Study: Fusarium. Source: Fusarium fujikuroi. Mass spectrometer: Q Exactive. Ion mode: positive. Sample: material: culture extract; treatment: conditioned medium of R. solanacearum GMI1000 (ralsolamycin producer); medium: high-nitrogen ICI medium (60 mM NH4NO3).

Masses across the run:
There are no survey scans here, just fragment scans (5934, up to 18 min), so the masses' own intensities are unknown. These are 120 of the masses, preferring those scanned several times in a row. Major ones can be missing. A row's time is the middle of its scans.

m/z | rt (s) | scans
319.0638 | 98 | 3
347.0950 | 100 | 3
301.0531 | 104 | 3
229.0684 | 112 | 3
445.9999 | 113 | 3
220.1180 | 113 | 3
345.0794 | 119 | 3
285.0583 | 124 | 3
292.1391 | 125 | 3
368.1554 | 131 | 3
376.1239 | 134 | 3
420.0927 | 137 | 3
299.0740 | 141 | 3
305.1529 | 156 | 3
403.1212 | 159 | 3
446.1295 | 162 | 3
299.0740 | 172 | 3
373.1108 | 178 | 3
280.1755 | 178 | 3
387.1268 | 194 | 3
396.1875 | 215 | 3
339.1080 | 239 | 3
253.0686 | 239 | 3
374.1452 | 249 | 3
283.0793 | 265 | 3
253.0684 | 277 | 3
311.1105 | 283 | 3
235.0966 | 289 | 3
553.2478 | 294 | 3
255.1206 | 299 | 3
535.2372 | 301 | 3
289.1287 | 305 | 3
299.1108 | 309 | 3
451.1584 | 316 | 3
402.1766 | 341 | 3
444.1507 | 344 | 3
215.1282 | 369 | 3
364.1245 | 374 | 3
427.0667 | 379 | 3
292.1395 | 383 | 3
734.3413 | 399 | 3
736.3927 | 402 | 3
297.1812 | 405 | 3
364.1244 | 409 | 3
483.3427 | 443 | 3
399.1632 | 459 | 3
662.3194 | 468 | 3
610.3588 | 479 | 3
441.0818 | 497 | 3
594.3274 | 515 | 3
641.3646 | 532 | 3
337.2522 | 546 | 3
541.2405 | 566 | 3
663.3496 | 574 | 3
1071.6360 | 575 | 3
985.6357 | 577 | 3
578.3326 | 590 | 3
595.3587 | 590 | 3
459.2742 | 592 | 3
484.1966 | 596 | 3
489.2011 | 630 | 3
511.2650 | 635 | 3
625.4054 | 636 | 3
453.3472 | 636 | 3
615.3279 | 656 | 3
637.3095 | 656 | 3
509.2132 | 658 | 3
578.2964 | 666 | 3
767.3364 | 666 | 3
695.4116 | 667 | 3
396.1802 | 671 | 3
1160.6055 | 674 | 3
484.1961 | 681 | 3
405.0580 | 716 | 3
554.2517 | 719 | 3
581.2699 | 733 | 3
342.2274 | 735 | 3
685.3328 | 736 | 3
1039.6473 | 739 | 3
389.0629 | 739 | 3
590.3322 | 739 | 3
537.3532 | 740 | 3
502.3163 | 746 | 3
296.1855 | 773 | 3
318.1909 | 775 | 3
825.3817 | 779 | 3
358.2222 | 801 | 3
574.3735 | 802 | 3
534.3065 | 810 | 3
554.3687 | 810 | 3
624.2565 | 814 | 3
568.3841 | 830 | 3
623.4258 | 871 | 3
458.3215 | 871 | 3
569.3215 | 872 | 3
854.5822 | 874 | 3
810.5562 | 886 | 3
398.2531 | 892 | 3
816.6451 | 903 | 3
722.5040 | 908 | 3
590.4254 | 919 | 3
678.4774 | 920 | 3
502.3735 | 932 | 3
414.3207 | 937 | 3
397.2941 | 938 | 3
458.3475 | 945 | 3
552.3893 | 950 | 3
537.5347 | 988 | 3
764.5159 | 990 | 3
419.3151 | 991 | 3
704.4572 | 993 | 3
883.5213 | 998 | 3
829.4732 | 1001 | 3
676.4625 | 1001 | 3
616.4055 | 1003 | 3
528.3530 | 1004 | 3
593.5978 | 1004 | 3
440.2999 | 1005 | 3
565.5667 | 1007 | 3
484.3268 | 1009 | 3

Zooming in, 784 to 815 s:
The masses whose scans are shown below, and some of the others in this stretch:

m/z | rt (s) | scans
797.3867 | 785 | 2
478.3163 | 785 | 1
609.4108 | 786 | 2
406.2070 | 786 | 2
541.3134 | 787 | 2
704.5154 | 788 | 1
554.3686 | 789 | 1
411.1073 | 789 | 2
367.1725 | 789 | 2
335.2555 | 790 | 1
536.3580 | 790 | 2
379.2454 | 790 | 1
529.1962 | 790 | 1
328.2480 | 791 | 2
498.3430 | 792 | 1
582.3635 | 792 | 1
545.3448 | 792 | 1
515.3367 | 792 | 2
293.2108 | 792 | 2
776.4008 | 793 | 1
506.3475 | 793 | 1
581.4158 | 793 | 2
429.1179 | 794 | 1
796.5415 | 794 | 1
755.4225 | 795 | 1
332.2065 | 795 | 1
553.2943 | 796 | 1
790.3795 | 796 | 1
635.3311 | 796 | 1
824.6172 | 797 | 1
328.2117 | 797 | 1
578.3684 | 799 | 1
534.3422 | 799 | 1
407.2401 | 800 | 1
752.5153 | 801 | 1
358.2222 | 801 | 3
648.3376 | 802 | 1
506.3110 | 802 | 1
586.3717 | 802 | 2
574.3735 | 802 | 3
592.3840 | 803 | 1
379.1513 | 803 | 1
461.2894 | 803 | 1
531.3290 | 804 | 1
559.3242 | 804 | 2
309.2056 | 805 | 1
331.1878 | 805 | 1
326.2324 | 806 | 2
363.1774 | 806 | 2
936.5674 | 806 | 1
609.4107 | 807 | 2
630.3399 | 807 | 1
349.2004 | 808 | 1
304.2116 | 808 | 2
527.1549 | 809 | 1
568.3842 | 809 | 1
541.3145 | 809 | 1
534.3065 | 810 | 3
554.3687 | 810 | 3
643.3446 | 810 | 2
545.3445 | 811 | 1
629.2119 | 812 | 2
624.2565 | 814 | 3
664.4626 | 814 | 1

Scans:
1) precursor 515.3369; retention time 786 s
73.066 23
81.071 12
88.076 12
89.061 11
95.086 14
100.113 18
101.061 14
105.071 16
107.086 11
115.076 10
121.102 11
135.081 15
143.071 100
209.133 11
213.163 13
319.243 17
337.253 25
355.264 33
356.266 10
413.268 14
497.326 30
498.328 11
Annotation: Ion C31H47O6+, likely [M+H-2H2O]+ of C31H50O8; structure open. This scan alone may not settle the call.

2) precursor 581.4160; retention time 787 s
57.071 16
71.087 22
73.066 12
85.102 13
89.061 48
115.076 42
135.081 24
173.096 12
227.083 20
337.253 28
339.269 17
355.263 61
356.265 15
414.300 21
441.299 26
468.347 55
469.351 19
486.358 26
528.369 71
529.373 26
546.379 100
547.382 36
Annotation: Precursor loses H2O + NH3 to 546.379. Ion C32H57N2O7+, likely [M+NH4]+ of C32H53NO7; structure open.

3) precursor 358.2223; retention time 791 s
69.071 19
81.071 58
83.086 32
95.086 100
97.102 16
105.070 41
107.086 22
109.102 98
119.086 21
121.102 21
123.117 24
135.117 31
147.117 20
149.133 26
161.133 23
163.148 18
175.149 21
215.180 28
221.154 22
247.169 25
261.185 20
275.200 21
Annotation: Ion C18H32NO6+, likely [M+NH4]+ of C18H28O6; structure open.

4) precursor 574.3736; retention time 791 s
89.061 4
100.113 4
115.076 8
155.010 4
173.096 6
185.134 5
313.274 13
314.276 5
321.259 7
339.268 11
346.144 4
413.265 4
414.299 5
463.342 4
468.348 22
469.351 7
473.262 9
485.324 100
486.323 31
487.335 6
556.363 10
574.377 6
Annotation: Tentative composition C33H52NO7+. This scan alone may not settle the call.

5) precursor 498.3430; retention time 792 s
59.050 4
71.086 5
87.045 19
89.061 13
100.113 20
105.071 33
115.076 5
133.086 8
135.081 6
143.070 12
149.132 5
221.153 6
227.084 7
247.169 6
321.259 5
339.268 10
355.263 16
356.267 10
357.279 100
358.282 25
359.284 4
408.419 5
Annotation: Tentative composition C27H48NO7+. Class: Steroids and steroid derivatives.

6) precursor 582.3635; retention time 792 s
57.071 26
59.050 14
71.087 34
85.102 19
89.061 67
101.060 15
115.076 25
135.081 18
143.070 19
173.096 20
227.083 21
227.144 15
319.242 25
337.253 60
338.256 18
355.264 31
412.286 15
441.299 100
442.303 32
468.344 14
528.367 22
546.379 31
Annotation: Tentative composition C31H52NO9+.

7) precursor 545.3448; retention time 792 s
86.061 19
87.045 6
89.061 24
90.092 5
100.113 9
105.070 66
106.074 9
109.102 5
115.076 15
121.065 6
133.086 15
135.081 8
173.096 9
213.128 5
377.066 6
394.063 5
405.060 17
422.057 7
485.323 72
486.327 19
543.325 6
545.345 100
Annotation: Ion C30H50NaO7+, likely [M+Na]+ of C30H50O7; structure open.

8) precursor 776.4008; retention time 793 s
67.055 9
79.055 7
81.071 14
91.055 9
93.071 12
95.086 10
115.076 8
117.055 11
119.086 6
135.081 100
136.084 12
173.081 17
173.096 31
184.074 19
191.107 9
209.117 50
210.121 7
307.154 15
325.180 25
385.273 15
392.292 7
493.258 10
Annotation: Tentative composition C45H54N5O7+.

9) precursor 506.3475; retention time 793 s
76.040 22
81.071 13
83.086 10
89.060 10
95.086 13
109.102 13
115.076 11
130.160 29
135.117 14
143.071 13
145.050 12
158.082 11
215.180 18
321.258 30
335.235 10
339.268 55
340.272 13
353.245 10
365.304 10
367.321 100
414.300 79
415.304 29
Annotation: Ion C29H48NO6+, likely [M+H]+ of C29H47NO6; structure open. Class: Steroids and steroid derivatives.
Chance of each structure for C29H47NO6 [M+H]+: CCC(=O)OC1CC2C(CCC3CC(O)CCC32C)C2CCC(C(C)CCC(=O)NCC(=O)O)C12C: 8%; CCC(=O)OC1CCC2(C)C(CCC3C2CC(O)C2(C)C(C(C)CCC(=O)NCC(=O)O)CCC32)C1 (in silico): 8%; not listed: 84%

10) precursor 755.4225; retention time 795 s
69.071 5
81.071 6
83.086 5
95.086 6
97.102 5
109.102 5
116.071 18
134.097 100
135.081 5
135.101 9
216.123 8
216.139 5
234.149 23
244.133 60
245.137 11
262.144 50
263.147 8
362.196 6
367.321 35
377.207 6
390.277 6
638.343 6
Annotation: By mass alone: 134.097 C9H12N+, 116.071 C5H10NO2+, 95.086 C7H11+, 83.086 C6H11+, 81.071 C6H9+. Formula: undetermined. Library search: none.

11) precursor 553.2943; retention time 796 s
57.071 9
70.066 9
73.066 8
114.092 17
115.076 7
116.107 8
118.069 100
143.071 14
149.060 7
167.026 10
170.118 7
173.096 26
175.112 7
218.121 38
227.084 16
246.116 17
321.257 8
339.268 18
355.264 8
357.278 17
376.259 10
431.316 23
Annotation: By mass alone: 116.107 C6H14NO+, 115.076 C6H11O2+, 114.092 C6H12NO+, 73.066 C4H9O+. Formula candidates: C28H45N2O7S+, score 0.18. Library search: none.

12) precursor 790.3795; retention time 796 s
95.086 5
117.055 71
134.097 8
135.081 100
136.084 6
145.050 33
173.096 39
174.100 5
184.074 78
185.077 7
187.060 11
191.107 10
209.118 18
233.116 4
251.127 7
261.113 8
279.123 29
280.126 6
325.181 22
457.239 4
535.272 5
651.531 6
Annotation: By mass alone: 135.081 C9H11O+, 134.097 C9H12N+, 117.055 C5H9O3+. Formula: undetermined. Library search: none.

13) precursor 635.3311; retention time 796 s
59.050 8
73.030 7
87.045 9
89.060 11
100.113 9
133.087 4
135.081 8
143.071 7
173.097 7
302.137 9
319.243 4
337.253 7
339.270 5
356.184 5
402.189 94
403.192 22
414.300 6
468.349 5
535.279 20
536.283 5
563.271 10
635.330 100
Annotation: By mass alone: 135.081 C9H11O+, 100.113 C6H14N+, 89.060 C4H9O2+. Formula: undetermined. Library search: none.

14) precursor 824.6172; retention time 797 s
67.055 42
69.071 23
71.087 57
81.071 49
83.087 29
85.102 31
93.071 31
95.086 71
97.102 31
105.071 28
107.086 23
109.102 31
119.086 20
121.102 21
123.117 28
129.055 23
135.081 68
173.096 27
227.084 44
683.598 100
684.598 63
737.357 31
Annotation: Composition C47H87NO8P+; not identified further.

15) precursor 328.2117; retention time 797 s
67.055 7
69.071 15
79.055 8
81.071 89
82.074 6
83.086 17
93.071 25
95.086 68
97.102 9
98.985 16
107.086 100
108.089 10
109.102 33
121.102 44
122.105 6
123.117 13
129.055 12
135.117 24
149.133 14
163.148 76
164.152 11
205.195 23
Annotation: Composition C17H30NO5+; not identified further.

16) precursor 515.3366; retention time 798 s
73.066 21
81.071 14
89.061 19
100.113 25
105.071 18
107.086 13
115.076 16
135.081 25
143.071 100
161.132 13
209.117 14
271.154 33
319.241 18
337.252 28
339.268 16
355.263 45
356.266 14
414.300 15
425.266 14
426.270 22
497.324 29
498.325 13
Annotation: Tentative composition C31H47O6+. This scan alone may not settle the call.

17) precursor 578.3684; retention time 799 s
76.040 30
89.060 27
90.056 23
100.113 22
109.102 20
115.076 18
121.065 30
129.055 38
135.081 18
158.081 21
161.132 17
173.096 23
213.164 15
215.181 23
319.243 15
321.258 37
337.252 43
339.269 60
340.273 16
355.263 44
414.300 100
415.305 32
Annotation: Ion C32H52NO8+, likely [M+H]+ of C32H51NO8; structure open.

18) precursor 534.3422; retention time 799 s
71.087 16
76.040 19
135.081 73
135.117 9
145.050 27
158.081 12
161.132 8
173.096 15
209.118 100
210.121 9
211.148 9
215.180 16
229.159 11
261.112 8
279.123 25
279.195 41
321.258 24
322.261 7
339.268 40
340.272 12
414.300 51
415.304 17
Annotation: Ion C30H48NO7+, likely [M+H]+ of C30H47NO7; structure open.
Chance of each structure for C30H47NO7 [M+H]+: CC(=O)OC1CCC2(C)C(CCC3C2CC(OC(C)=O)C2(C)C(C(C)CCC(=O)NCC(=O)O)CCC32)C1 (in silico): 7%; CC(CCC(=O)NCC(=O)O)C1CCC2C3CCC4CC(OC(=O)CCC(=O)O)CCC4(C)C3CCC12C: 4%; not listed: 89%

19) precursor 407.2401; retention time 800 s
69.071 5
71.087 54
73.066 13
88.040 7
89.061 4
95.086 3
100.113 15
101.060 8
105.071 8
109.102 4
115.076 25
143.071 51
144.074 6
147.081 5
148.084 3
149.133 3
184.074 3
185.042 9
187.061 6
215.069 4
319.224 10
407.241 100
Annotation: Ion C21H36NaO6+, likely [M+Na]+ of C21H36O6; structure open.

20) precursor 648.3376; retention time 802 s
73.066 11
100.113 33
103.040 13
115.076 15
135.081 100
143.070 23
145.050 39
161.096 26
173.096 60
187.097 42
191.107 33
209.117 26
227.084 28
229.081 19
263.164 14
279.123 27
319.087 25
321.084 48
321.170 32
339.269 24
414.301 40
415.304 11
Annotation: By mass alone: 135.081 C9H11O+, 115.076 C6H11O2+, 103.040 C4H7O3+, 100.113 C6H14N+, 73.066 C4H9O+. Formula: undetermined. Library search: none.

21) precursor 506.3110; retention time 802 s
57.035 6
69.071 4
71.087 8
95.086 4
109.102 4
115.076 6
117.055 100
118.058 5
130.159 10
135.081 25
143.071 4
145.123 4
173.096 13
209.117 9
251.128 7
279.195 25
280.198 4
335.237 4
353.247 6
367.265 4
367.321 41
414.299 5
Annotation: Ion C28H44NO7+, likely [M+NH4]+ of C28H40O7; structure open.

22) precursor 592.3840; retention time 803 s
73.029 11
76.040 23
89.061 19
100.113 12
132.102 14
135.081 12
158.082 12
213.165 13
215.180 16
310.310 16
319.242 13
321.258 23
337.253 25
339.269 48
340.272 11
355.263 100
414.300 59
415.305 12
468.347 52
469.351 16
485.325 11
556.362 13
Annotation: Ion C33H54NO8+, likely [M+H]+ of C33H53NO8; structure open.
Chance of each structure for C33H53NO8 [M+H]+: CC(CCC(=O)NCC(=O)O)C1CCC2C3C(O)CC4CC(OC(=O)CCCCCC(=O)O)CCC4(C)C3CCC12C (in silico): 7%; CC(CCC(=O)NCC(=O)O)C1CCC2C3CCC4CC(OC(=O)CCCCCC(=O)O)CCC4(C)C3CC(O)C12C (in silico): 5%; not listed: 88%

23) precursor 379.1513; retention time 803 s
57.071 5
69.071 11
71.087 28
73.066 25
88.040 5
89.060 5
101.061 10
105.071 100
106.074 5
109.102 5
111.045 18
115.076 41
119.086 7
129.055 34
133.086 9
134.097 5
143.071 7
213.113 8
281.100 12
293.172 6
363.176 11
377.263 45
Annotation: This mass peaks at the same time as that of scan 3, and together they fit one molecule, C18H28O6, as [M+NH4]+ there and [M+K]+ here. So this ion is probably C18H28KO6+.

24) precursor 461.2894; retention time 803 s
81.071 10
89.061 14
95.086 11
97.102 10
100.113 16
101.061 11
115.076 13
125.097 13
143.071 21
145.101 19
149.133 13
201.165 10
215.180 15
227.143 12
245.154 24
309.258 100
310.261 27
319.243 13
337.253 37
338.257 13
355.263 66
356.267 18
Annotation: Ion C27H41O6+, likely [M+H]+ of C27H40O6; structure open.

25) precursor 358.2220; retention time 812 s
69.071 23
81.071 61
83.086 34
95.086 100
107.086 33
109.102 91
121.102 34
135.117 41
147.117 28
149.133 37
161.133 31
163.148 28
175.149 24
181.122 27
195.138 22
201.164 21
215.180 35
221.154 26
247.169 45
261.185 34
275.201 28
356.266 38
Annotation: Ion C18H32NO6+, likely [M+NH4]+ of C18H28O6; structure open.

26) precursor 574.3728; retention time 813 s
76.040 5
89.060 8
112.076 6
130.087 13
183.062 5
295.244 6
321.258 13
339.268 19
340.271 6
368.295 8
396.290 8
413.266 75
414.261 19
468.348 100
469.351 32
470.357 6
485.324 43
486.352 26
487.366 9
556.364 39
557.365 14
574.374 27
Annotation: Precursor loses H2O to 556.364. Tentative composition C33H52NO7+.

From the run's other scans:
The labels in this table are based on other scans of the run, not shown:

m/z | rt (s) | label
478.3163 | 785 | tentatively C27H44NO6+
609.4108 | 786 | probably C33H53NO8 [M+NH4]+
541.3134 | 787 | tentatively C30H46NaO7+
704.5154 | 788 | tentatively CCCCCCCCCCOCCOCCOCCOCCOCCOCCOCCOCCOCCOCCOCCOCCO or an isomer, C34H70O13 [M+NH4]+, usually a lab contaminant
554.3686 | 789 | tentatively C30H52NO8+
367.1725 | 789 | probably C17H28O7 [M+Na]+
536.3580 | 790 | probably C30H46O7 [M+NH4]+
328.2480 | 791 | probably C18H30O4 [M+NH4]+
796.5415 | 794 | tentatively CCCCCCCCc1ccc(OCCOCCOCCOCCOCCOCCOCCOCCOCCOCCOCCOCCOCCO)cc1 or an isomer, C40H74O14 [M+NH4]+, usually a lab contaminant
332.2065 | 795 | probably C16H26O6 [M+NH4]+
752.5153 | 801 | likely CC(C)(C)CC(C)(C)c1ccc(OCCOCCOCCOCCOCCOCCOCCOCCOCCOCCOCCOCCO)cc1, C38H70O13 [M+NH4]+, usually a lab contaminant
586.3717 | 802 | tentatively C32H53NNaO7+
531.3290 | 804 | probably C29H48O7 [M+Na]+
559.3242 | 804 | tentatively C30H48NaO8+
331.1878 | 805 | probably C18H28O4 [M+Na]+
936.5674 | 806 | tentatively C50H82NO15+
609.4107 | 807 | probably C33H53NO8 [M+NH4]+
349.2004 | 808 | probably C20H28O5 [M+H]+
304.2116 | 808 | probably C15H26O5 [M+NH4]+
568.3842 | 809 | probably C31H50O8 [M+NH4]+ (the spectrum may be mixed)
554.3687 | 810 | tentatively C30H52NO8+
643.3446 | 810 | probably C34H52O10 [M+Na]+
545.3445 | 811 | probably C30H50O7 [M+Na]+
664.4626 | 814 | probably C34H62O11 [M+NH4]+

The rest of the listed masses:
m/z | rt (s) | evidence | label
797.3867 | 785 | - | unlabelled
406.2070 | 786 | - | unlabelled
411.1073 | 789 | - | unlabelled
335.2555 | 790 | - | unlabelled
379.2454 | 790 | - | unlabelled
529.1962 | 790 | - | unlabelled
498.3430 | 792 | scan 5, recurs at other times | tentatively C27H48NO7+ (perhaps background, or a peak's tail)
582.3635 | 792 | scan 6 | tentatively C31H52NO9+
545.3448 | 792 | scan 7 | probably C30H50O7 [M+Na]+
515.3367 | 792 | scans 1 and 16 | probably C31H50O8 [M+H-2H2O]+
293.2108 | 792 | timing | probably [M+H-H2O]+ of the molecule that gives 328.2480 (C18H30O4)
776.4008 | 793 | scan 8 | tentatively C45H54N5O7+
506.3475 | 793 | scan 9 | probably C29H47NO6 [M+H]+
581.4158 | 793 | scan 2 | probably C32H53NO7 [M+NH4]+
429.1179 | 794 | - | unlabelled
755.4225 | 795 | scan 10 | unlabelled
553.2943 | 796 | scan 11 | unlabelled
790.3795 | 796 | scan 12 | unlabelled
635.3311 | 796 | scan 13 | unlabelled
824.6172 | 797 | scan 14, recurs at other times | C47H87NO8P+ (perhaps background, or a peak's tail)
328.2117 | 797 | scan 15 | C17H30NO5+
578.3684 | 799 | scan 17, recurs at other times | probably C32H51NO8 [M+H]+ (perhaps background, or a peak's tail)
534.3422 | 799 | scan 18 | probably C30H47NO7 [M+H]+
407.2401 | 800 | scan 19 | probably C21H36O6 [M+Na]+
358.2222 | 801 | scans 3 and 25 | probably C18H28O6 [M+NH4]+
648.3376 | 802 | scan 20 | unlabelled
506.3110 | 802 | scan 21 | probably C28H40O7 [M+NH4]+
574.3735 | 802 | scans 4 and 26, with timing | probably [M+H-H2O]+ of the molecule that gives 609.4107 (C33H53NO8)
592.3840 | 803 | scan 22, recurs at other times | probably C33H53NO8 [M+H]+ (perhaps background, or a peak's tail)
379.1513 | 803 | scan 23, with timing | probably [M+K]+ of the molecule that gives 358.2222 (C18H28O6)
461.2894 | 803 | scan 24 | probably C27H40O6 [M+H]+
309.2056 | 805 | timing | probably [M+H]+ of the molecule that gives 331.1878 (C18H28O4)
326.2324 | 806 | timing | probably [M+NH4]+ of the molecule that gives 331.1878 (C18H28O4)
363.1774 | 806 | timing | probably [M+Na]+ of the molecule that gives 358.2222 (C18H28O6)
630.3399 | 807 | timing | probably [M+K]+ of the molecule that gives 609.4107 (C33H53NO8)
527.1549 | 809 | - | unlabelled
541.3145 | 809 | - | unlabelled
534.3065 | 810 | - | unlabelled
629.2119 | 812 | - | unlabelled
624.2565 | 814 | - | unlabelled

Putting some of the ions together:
- At 791 s, 2 masses probably come from one molecule, C18H30O4: 328.2480 [M+NH4]+ and 293.2108 [M+H-H2O]+.
- At 801 s, 3 masses probably come from one molecule, C18H28O6: 358.2222 [M+NH4]+, 363.1774 [M+Na]+ and 379.1513 [M+K]+.
- At 805 s, 3 masses probably come from one molecule, C18H28O4: 331.1878 [M+Na]+, 309.2056 [M+H]+ and 326.2324 [M+NH4]+.
- At 807 s, 3 masses probably come from one molecule, C33H53NO8: 609.4107 [M+NH4]+, 630.3399 [M+K]+ and 574.3735 [M+H-H2O]+.